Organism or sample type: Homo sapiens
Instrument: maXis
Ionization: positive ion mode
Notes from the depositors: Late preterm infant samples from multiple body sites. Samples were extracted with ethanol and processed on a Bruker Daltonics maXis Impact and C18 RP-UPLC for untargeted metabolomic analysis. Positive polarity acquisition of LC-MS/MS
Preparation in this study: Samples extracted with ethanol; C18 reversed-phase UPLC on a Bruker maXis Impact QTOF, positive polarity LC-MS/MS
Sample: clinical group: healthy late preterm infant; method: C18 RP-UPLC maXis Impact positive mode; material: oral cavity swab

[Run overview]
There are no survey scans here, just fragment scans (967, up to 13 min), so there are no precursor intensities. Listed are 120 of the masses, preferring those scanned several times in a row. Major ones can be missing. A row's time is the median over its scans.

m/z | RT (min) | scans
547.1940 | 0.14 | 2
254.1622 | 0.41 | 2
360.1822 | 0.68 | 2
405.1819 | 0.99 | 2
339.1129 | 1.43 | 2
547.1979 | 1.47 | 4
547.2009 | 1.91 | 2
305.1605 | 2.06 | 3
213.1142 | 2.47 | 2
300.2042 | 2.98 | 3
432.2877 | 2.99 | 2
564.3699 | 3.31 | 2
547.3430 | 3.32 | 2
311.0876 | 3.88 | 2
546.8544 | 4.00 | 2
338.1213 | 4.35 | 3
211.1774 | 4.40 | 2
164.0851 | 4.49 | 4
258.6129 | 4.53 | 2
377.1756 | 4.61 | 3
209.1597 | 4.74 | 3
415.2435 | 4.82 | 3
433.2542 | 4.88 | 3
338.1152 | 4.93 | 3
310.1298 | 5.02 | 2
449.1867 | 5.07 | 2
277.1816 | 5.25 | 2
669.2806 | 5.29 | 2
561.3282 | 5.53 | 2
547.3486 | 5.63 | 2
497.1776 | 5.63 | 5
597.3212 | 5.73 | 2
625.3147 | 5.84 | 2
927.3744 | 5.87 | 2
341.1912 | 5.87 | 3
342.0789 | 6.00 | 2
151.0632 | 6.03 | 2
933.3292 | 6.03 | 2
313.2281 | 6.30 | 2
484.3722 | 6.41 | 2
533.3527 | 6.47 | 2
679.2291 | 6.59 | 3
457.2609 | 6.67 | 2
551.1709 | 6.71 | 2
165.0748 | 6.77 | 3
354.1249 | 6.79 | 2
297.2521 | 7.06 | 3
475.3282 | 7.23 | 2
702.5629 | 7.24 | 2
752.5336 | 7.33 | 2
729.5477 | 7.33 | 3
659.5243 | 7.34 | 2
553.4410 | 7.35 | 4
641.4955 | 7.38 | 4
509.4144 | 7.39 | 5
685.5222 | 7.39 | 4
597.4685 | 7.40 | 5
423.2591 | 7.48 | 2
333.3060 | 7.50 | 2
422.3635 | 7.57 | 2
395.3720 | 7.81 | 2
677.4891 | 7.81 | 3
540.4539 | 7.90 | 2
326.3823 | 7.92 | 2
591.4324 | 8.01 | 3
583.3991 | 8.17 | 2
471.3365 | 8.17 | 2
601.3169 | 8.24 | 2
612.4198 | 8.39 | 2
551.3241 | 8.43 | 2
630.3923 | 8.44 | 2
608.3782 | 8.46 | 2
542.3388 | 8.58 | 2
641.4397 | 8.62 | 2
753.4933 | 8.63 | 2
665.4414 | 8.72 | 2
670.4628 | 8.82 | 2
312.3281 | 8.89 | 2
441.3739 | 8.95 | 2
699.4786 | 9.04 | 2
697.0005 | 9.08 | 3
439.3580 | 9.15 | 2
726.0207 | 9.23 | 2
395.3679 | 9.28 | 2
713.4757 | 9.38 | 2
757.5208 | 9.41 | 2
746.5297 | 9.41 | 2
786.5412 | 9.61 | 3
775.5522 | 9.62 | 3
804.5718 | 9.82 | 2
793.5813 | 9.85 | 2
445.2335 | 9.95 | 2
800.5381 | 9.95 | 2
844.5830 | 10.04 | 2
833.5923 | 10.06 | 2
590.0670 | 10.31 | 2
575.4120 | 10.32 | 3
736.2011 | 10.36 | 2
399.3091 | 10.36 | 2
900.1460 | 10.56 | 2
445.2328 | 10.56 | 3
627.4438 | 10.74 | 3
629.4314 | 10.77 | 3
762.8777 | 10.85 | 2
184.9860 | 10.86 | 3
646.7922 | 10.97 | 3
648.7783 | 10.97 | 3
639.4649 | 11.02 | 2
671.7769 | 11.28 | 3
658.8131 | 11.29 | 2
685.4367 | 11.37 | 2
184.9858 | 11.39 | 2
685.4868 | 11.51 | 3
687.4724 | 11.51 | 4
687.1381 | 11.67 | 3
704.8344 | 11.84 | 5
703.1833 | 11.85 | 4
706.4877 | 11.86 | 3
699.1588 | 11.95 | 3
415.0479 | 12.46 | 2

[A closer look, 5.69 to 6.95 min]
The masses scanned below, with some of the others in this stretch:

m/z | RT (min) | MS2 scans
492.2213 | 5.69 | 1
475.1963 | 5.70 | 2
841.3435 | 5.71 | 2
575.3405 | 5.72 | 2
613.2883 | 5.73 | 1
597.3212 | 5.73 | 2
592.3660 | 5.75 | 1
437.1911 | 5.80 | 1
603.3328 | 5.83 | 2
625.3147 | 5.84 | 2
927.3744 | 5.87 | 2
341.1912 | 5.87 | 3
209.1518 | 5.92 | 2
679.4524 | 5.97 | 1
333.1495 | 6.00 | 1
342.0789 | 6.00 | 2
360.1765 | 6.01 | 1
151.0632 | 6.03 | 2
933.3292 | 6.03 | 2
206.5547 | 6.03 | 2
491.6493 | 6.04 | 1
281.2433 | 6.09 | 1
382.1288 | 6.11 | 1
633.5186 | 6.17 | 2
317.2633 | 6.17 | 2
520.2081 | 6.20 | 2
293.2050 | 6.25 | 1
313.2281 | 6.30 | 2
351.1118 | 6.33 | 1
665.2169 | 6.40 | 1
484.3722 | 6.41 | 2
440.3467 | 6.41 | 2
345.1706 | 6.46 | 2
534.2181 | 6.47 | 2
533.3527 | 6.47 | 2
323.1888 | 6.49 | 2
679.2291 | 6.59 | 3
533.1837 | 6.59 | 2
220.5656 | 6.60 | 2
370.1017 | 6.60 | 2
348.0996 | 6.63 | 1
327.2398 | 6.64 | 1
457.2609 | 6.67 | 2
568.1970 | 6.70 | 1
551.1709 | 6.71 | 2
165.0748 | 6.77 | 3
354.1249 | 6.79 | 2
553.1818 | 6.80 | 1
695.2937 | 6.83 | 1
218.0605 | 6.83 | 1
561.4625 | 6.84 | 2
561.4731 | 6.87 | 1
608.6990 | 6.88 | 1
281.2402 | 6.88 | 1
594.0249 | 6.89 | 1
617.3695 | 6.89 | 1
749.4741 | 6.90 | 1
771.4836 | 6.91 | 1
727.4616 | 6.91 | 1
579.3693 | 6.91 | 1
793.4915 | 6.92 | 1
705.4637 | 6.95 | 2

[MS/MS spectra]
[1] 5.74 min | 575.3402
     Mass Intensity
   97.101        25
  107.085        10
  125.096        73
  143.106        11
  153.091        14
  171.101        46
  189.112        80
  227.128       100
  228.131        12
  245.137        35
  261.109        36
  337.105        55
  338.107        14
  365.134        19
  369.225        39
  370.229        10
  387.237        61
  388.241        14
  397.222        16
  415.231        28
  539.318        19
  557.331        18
Ion formula probably C29H51O11+.

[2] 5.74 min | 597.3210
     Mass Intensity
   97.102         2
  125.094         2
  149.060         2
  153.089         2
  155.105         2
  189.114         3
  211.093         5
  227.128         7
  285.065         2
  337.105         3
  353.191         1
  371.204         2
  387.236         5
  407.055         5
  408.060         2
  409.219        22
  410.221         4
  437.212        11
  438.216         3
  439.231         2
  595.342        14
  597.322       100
Ion formula probably C29H50NaO11+.

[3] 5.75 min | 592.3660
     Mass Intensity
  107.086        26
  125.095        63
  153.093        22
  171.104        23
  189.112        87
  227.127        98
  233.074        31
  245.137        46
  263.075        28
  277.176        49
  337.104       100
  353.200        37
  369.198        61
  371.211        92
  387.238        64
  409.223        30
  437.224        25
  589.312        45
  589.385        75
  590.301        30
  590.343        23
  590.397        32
The ion is C29H54NO11+. A better scan would help confirm this. Estimated probability 0.91.

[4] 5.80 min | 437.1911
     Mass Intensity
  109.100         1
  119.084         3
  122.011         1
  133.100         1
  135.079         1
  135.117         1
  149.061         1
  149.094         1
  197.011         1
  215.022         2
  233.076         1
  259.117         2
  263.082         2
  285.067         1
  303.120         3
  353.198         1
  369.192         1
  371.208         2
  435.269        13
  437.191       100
Ion formula probably C24H30NaO6+. A better scan would help confirm this.

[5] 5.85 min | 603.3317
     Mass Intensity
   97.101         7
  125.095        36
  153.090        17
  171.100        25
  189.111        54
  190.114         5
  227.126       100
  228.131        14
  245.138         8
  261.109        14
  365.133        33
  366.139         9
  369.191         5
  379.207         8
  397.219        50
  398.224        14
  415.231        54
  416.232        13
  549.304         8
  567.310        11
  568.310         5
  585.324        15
Ion formula probably C30H51O12+. This ion alone may not settle the call. Estimated probability 0.89.

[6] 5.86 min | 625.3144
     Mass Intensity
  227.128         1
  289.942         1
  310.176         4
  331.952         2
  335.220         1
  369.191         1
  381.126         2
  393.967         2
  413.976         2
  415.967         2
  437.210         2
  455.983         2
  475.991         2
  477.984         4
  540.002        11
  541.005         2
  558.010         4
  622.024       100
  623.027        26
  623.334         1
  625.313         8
Ion formula probably C30H50NaO12+. A better scan would help confirm this. Some main peaks are unassigned, so the spectrum may be mixed.

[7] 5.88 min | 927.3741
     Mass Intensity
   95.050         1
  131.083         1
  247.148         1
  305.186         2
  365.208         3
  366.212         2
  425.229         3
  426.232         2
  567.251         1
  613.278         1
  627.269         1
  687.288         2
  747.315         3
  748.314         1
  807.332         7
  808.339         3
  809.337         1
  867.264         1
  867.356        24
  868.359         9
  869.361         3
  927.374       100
Losses from the precursor: C2H4O2 to 867.356, C6H12O6 to 747.315.

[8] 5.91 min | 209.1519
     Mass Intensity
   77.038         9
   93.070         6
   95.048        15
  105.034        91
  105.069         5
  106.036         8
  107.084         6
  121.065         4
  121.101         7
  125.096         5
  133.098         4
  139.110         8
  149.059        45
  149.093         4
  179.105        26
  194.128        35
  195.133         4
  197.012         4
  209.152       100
Ion formula probably C13H21O2+. A better scan would help confirm this.

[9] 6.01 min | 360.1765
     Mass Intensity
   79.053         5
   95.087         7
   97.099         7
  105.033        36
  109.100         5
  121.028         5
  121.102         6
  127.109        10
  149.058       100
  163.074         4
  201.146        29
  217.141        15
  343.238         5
The ion is C20H26NO5+. A better scan would help confirm this. Some main peaks are unassigned, so the spectrum may be mixed.

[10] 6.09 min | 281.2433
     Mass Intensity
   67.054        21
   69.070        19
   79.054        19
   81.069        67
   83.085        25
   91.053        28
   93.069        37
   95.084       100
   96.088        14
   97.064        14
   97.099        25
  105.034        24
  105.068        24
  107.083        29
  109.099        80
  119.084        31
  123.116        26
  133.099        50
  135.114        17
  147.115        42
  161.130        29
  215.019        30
Fragments with one fitting formula: 69.070 C5H9+.

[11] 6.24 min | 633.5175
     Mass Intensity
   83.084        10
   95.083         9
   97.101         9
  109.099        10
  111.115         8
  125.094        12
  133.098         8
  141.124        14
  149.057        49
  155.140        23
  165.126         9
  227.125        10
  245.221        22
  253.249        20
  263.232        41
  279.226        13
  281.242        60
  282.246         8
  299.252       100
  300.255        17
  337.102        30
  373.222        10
Fragments with one fitting formula: 111.115 C8H15+, 97.101 C7H13+, 83.084 C6H11+.

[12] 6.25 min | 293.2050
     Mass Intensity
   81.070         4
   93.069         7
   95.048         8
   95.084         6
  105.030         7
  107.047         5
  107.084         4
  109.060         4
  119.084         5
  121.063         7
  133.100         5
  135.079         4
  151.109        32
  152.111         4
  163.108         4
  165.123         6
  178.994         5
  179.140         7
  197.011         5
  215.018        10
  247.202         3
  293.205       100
Losses from the precursor: CH2O2 to 247.202.

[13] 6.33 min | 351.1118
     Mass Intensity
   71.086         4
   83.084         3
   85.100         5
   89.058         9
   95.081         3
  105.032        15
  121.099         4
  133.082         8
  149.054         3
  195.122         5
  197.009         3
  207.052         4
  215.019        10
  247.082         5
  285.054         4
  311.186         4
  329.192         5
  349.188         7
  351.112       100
Fragments with one fitting formula: 85.100 C6H13+, 83.084 C6H11+, 71.086 C5H11+.

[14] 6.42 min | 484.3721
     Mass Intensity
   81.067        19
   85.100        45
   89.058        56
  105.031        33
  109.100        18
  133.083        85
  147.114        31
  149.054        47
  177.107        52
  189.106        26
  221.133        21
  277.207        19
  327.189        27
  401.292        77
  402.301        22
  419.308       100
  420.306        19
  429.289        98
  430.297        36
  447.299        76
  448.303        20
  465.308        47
Fragments with one fitting formula: 85.100 C6H13+.

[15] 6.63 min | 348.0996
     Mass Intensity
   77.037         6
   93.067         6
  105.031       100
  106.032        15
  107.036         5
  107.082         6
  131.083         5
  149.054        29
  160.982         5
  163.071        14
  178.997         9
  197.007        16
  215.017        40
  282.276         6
Formula candidates: C16H18N3O4S+, score 0.11.

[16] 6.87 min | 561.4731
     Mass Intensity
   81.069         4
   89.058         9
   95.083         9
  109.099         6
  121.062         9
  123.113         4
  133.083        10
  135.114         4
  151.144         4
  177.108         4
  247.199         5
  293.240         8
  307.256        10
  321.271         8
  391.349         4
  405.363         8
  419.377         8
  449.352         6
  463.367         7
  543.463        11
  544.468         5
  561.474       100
Losses from the precursor: H2O to 543.463.

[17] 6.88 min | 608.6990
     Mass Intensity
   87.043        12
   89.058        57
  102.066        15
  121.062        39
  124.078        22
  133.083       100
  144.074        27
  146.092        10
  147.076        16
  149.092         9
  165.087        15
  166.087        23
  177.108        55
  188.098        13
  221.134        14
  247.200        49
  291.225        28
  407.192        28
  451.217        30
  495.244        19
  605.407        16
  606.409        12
Fragments with one fitting formula: 124.078 C7H10NO+, 89.058 C4H9O2+, 87.043 C4H7O2+. Often a marker: 89.058 (polyethylene glycol unit); isomers are possible.

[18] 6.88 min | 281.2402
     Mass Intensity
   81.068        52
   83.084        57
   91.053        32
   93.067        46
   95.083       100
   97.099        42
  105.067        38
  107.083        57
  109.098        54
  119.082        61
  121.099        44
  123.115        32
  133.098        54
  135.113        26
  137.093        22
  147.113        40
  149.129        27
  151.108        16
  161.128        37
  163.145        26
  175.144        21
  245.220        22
Losses from the precursor: 2 H2O to 245.220.

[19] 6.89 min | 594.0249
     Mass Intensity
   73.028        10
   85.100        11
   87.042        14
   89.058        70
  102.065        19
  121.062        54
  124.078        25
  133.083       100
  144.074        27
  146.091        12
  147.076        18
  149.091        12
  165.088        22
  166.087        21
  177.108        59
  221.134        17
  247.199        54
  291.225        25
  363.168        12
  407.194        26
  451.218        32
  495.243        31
Fragments with one fitting formula: 149.091 C5H13N2O3+, 146.091 C5H12N3O2+, 124.078 C7H10NO+, 85.100 C6H13+, 73.028 C3H5O2+.

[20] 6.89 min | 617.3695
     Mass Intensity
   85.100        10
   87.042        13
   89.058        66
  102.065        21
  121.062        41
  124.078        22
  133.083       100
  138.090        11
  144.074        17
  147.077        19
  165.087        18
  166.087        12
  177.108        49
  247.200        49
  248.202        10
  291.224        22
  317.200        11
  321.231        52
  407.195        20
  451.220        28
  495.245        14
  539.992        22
Fragments with one fitting formula: 124.078 C7H10NO+, 89.058 C4H9O2+, 85.100 C6H13+. Often a marker: 89.058 (polyethylene glycol unit); isomers are possible.

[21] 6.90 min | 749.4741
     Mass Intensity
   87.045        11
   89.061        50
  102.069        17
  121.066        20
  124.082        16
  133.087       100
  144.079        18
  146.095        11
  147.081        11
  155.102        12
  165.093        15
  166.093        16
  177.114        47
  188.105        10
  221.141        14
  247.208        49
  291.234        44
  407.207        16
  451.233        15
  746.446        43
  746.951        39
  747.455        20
Fragments with one fitting formula: 89.061 C4H9O2+, 87.045 C4H7O2+. Often a marker: 89.061 (polyethylene glycol unit); isomers are possible.

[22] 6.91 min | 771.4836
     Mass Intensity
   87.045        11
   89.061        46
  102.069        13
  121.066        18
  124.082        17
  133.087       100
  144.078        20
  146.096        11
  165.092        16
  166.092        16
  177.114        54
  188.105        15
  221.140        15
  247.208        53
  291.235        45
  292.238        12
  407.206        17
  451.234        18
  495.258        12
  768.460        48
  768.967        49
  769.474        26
Fragments with one fitting formula: 89.061 C4H9O2+, 87.045 C4H7O2+. Often a marker: 89.061 (polyethylene glycol unit); isomers are possible.

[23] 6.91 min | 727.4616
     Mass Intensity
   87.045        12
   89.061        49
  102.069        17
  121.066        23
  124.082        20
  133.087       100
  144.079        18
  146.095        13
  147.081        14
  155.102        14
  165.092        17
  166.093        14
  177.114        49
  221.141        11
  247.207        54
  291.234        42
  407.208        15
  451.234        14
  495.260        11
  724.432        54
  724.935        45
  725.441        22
Fragments with one fitting formula: 89.061 C4H9O2+, 87.045 C4H7O2+. Often a marker: 89.061 (polyethylene glycol unit); isomers are possible.

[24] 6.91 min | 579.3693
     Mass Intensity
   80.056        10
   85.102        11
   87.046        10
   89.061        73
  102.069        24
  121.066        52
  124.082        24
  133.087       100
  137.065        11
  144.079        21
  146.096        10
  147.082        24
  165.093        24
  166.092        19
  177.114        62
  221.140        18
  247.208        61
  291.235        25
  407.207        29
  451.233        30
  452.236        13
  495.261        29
Fragments with one fitting formula: 89.061 C4H9O2+, 87.046 C4H7O2+, 85.102 C6H13+. Often a marker: 89.061 (polyethylene glycol unit); isomers are possible.

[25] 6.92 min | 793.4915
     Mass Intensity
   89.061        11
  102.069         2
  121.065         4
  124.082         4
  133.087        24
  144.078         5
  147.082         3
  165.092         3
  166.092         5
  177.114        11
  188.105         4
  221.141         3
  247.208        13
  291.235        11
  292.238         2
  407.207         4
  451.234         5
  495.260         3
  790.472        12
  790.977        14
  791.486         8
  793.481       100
Fragments with one fitting formula: 89.061 C4H9O2+. Often a marker: 89.061 (polyethylene glycol unit); isomers are possible.

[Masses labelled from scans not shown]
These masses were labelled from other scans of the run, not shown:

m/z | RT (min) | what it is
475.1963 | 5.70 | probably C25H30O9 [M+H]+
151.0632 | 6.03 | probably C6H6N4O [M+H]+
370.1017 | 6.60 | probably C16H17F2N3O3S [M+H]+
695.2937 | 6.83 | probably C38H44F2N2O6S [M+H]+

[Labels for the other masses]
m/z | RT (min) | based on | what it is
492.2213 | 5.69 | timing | probably [M+NH4]+ of the molecule that gives 475.1963 (C25H30O9)
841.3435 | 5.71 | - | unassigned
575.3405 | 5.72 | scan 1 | tentatively C29H51O11+
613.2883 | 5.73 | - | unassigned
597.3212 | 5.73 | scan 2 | tentatively C29H50NaO11+
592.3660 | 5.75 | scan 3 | probably C29H54NO11+
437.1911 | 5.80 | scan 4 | tentatively C24H30NaO6+
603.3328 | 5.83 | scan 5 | tentatively C30H51O12+
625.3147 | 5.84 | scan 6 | tentatively C30H50NaO12+ (the spectrum may be mixed)
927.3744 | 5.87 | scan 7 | unassigned
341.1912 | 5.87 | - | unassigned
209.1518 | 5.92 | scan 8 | tentatively C13H21O2+
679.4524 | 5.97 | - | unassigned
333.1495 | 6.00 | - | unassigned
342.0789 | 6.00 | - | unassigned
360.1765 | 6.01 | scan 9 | probably C20H26NO5+ (the spectrum may be mixed)
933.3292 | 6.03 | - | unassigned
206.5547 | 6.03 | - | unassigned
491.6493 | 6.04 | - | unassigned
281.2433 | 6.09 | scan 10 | unassigned
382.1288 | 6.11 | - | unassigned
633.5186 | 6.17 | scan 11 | unassigned
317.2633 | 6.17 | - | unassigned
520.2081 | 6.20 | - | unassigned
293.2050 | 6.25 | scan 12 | unassigned
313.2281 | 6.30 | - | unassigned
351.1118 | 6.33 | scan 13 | unassigned
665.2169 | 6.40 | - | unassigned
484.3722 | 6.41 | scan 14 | unassigned
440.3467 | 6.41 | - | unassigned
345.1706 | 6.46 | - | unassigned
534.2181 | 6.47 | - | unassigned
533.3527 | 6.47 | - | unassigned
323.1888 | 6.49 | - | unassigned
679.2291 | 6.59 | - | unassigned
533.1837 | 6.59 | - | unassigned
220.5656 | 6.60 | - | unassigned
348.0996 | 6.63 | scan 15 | unassigned
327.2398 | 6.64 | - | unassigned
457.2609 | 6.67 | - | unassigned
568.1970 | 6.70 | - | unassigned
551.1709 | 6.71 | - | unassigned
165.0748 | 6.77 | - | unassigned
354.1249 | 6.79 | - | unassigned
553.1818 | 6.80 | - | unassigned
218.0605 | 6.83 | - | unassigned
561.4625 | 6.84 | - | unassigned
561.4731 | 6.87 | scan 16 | unassigned
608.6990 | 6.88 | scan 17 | unassigned
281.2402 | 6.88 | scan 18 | unassigned
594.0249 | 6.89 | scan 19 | unassigned
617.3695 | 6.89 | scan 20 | unassigned
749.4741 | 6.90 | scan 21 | unassigned
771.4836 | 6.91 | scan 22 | unassigned
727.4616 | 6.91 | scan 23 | unassigned
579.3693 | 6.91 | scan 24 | unassigned
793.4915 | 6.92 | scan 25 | unassigned
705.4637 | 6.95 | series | likely a PEG-type polymer or detergent, one of a series 44.026 Da apart in neutral mass

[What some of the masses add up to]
- At 5.70 min, 2 masses probably come from one molecule, C25H30O9: 475.1963 [M+H]+ and 492.2213 [M+NH4]+.